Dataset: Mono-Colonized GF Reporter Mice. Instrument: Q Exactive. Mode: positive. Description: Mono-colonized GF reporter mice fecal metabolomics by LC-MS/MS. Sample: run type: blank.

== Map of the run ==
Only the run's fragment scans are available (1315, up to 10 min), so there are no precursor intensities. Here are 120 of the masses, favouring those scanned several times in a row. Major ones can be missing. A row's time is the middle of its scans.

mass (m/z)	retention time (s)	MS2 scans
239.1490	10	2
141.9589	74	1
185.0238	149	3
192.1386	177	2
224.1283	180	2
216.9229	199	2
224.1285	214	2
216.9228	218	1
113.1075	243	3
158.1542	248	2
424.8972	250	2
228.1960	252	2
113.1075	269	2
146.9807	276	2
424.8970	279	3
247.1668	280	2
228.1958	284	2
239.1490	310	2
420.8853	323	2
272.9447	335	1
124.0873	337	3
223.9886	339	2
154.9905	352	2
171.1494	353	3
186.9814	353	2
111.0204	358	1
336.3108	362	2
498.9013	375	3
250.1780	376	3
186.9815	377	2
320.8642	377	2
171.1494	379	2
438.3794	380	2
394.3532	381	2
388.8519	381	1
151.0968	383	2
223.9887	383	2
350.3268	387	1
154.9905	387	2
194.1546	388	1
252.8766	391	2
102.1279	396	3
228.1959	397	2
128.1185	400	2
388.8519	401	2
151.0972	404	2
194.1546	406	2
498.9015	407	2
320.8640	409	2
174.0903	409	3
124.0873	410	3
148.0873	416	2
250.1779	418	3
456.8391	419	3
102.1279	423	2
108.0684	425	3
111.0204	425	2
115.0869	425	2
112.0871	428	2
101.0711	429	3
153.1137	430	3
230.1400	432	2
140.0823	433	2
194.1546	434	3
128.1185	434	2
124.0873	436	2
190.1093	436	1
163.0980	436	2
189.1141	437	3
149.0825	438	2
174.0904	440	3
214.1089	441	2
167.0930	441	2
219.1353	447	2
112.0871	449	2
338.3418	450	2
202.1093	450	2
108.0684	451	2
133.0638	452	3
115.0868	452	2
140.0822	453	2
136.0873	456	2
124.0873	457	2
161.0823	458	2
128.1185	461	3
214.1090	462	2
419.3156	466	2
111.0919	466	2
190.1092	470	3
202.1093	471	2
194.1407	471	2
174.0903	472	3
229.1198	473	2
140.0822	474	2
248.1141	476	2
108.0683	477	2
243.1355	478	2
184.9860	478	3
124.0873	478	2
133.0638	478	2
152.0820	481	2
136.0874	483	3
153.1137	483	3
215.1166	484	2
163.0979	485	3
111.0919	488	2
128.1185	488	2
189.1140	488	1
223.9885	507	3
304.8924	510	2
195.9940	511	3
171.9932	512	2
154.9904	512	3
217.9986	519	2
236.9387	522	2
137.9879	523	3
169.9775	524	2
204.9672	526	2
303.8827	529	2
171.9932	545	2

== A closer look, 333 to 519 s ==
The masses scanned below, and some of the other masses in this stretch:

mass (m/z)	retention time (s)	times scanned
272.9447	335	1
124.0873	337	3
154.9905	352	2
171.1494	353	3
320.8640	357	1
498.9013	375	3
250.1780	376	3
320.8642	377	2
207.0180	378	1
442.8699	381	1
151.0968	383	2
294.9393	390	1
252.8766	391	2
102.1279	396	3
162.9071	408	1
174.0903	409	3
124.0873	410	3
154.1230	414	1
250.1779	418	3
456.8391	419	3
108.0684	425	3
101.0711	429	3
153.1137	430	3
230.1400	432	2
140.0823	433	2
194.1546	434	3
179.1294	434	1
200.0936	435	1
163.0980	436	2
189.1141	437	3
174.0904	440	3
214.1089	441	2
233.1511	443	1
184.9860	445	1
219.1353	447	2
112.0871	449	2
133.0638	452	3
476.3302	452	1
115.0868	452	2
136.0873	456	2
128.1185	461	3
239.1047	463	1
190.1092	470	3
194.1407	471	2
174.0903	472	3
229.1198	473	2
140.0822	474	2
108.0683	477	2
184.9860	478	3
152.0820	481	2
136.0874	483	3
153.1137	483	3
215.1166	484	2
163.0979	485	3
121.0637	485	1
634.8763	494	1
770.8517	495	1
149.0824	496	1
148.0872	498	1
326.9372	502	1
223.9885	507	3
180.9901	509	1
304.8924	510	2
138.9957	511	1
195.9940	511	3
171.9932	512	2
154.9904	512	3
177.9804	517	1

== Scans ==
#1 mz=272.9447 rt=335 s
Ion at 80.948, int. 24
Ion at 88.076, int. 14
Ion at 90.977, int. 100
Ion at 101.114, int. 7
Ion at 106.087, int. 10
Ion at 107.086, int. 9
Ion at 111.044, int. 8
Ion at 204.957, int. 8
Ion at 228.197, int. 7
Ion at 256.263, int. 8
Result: Reads as inorganic or metal-containing ion.

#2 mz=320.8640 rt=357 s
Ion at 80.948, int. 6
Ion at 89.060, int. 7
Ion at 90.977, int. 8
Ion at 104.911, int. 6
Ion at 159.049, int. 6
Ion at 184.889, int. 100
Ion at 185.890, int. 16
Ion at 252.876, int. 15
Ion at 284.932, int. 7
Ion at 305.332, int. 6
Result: Reads as inorganic or metal-containing ion.

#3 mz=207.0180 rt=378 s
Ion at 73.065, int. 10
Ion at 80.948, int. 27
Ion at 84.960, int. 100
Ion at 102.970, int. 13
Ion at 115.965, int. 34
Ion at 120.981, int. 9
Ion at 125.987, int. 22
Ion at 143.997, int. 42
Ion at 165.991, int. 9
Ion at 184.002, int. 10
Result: Reads as inorganic or metal-containing ion.

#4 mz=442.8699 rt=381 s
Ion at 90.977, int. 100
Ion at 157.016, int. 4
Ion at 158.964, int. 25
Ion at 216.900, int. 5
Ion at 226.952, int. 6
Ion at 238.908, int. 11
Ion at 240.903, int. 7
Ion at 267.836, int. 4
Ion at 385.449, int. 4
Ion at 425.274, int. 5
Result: Reads as inorganic or metal-containing ion.

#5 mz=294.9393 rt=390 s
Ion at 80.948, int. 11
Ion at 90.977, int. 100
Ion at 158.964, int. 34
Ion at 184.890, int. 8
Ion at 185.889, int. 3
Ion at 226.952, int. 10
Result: Reads as salt cluster ion.

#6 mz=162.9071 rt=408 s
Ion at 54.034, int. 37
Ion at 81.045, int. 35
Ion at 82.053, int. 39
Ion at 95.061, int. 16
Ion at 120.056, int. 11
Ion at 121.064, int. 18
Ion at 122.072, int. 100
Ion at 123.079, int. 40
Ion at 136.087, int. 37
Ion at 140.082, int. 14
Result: No confident match or formula.

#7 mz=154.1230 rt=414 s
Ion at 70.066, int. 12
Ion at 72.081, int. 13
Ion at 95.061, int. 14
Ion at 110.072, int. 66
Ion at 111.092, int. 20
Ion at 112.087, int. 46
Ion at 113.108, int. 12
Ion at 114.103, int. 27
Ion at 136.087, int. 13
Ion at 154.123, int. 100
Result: Assigned ions: 72.081 C4H10N+, 70.066 C4H8N+. Ion formula probably C9H16NO+.

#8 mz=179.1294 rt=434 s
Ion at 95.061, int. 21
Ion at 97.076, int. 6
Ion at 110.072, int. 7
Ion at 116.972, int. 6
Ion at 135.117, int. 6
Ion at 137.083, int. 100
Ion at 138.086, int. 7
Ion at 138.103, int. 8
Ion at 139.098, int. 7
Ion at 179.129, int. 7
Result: Peaks explained: 137.083 C6H9N4+, 95.061 C5H7N2+. Ion C9H15N4+, likely [M+H]+ of C9H14N4; structure open.

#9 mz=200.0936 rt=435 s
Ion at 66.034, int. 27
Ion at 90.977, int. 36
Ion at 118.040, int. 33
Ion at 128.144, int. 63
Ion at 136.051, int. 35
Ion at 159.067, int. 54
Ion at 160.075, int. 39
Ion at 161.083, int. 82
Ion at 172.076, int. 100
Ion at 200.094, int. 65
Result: Ion formula probably C10H10N5+. The call may need more than this one scan.

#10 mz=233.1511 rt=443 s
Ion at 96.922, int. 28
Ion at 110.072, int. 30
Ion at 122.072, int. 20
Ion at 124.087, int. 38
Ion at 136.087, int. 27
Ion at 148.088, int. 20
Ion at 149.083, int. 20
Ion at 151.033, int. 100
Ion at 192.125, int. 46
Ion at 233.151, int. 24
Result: Ion formula probably C11H17N6+. This ion alone may not settle the call.

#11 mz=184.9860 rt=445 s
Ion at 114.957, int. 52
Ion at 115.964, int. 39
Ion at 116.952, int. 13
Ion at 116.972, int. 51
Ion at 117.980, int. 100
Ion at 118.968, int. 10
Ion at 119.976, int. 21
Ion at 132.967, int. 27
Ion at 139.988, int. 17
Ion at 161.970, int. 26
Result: Reads as inorganic or metal-containing ion. This scan alone may not settle the call.

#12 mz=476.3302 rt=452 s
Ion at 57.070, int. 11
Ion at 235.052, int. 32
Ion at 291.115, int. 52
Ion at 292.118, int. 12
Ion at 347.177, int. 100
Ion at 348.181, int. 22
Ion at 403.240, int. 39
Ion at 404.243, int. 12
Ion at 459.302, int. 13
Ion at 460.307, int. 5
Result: Tentatively bis(2,4-ditert-butylphenyl) hydrogen phosphite, CC(C)(C)c1ccc(OP(O)Oc2ccc(C(C)(C)C)cc2C(C)(C)C)c(C(C)(C)C)c1 (C28H43O3P, [M+NH4]+). Likely class: Benzene and substituted derivatives.
Possible structures for C28H43O3P [M+NH4]+ (probability):
  bis(2,4-ditert-butylphenyl) hydrogen phosphite, CC(C)(C)c1ccc(OP(O)Oc2ccc(C(C)(C)C)cc2C(C)(C)C)c(C(C)(C)C)c1, p=0.59
  something else, p=0.41

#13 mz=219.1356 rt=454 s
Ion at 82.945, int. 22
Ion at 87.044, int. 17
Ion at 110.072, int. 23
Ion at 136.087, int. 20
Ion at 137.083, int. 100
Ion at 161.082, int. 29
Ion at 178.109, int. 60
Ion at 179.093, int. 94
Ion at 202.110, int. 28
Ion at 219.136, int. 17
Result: The ion is C10H15N6+. This scan alone may not settle the call.

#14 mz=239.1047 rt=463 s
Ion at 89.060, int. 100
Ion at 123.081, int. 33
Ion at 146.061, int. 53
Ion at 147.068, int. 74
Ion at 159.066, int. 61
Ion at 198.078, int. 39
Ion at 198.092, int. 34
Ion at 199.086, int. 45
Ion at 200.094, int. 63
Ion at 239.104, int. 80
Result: By mass alone: 123.081 C8H11O+, 89.060 C4H9O2+. Possible markers: 89.060 (polyethylene glycol unit).

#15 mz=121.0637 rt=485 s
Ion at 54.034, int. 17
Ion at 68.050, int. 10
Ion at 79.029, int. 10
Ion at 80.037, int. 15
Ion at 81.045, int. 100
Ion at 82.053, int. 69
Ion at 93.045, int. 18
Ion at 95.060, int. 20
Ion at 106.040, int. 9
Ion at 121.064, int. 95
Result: By mass alone: 106.040 C5H4N3+, 93.045 C5H5N2+, 81.045 C4H5N2+, 79.029 C4H3N2+, 54.034 C3H4N+.

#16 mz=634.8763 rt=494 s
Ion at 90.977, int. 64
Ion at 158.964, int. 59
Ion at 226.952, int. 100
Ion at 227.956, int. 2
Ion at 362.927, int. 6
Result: Reads as salt cluster ion.

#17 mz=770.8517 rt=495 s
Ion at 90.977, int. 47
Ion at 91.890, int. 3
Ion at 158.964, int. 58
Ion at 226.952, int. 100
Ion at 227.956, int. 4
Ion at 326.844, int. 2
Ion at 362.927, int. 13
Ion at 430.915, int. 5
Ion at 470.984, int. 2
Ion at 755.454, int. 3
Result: Reads as salt cluster ion. This scan alone may not settle the call.

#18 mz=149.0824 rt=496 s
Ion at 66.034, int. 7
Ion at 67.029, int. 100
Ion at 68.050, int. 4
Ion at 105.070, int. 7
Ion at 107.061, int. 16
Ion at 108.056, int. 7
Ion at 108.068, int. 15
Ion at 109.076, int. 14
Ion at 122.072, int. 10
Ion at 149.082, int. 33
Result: Ion C7H9N4+, likely [M+H]+ of C7H8N4; structure open.
Possible structures for C7H8N4 [M+H]+ (probability):
  (2,6-dimethylpyrimidin-4-yl)cyanamide, Cc1cc(NC#N)nc(C)n1, p=0.22
  (4,6-Dimethylpyrimidin-2-yl)cyanamide, Cc1cc(C)nc(NC#N)n1, p=0.14
  5,7-dimethyl-[1,2,4]triazolo[1,5-a]pyrimidine, Cc1cc(C)n2ncnc2n1, p=0.10
  something else, p=0.54

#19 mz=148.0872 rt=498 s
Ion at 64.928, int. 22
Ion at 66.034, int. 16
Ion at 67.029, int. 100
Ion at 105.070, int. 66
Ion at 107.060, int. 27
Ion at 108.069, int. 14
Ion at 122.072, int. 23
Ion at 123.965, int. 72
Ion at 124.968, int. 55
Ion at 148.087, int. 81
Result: By mass alone: 122.072 C6H8N3+, 107.060 C6H7N2+, 105.070 C8H9+, 67.029 C3H3N2+, 66.034 C4H4N+.

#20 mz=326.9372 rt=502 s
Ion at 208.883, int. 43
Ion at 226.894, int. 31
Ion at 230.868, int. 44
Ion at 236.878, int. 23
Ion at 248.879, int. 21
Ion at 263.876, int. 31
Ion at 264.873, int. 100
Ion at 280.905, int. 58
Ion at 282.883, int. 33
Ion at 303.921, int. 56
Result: Reads as inorganic or metal-containing ion.

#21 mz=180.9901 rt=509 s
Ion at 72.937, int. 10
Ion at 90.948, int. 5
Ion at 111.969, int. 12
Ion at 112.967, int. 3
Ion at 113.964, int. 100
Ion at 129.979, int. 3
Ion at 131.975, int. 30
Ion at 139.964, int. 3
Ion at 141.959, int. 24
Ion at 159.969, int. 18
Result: Reads as inorganic or metal-containing ion.

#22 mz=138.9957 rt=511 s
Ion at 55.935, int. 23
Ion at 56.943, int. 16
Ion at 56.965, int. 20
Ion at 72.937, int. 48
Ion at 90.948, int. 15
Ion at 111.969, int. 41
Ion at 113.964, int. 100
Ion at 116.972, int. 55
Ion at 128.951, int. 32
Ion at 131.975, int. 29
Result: Reads as inorganic or metal-containing ion.

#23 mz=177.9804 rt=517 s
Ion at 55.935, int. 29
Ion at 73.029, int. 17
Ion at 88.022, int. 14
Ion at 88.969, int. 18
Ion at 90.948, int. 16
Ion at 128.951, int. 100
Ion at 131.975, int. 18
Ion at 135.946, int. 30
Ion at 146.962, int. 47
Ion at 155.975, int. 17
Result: Reads as inorganic or metal-containing ion.

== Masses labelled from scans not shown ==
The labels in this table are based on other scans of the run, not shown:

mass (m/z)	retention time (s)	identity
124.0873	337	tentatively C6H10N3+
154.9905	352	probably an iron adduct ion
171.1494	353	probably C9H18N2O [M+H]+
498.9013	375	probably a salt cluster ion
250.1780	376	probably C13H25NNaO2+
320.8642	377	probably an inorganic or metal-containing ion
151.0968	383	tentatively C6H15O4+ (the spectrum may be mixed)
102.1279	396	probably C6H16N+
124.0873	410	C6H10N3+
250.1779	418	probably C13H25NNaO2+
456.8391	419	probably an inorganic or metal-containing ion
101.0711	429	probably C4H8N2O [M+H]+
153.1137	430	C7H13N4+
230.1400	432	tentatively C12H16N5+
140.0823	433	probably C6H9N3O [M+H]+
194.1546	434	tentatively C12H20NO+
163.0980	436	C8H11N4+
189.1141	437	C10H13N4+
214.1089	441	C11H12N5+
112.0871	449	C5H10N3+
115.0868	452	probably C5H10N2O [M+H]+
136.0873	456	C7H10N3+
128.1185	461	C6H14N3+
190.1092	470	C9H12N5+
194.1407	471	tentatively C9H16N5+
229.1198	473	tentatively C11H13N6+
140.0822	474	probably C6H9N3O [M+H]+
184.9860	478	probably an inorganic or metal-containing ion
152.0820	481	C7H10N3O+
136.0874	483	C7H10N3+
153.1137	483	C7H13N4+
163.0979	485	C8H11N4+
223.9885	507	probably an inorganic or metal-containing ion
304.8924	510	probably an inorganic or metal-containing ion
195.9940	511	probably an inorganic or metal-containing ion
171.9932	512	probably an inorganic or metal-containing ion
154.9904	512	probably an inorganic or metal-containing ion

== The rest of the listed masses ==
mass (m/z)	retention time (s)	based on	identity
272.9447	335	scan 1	probably an inorganic or metal-containing ion
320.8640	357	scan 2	probably an inorganic or metal-containing ion
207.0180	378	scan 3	probably an inorganic or metal-containing ion
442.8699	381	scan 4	probably an inorganic or metal-containing ion
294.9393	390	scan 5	probably a salt cluster ion
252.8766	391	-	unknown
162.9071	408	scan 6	unknown
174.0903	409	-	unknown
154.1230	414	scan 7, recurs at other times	tentatively C9H16NO+ (perhaps background, or a peak's tail)
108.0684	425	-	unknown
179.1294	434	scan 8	probably C9H14N4 [M+H]+
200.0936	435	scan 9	tentatively C10H10N5+
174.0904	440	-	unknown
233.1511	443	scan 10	tentatively C11H17N6+
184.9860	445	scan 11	probably an inorganic or metal-containing ion
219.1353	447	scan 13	probably C10H15N6+
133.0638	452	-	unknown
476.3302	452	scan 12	tentatively bis(2,4-ditert-butylphenyl) hydrogen phosphite, C28H43O3P [M+NH4]+, usually a lab contaminant
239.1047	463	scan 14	unknown
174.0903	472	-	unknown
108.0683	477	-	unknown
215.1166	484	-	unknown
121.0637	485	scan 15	unknown
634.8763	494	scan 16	probably a salt cluster ion
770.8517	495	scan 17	probably a salt cluster ion
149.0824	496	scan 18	probably C7H8N4 [M+H]+
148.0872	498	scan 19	unknown
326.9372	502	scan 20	probably an inorganic or metal-containing ion
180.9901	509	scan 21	probably an inorganic or metal-containing ion
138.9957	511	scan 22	probably an inorganic or metal-containing ion
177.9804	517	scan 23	probably an inorganic or metal-containing ion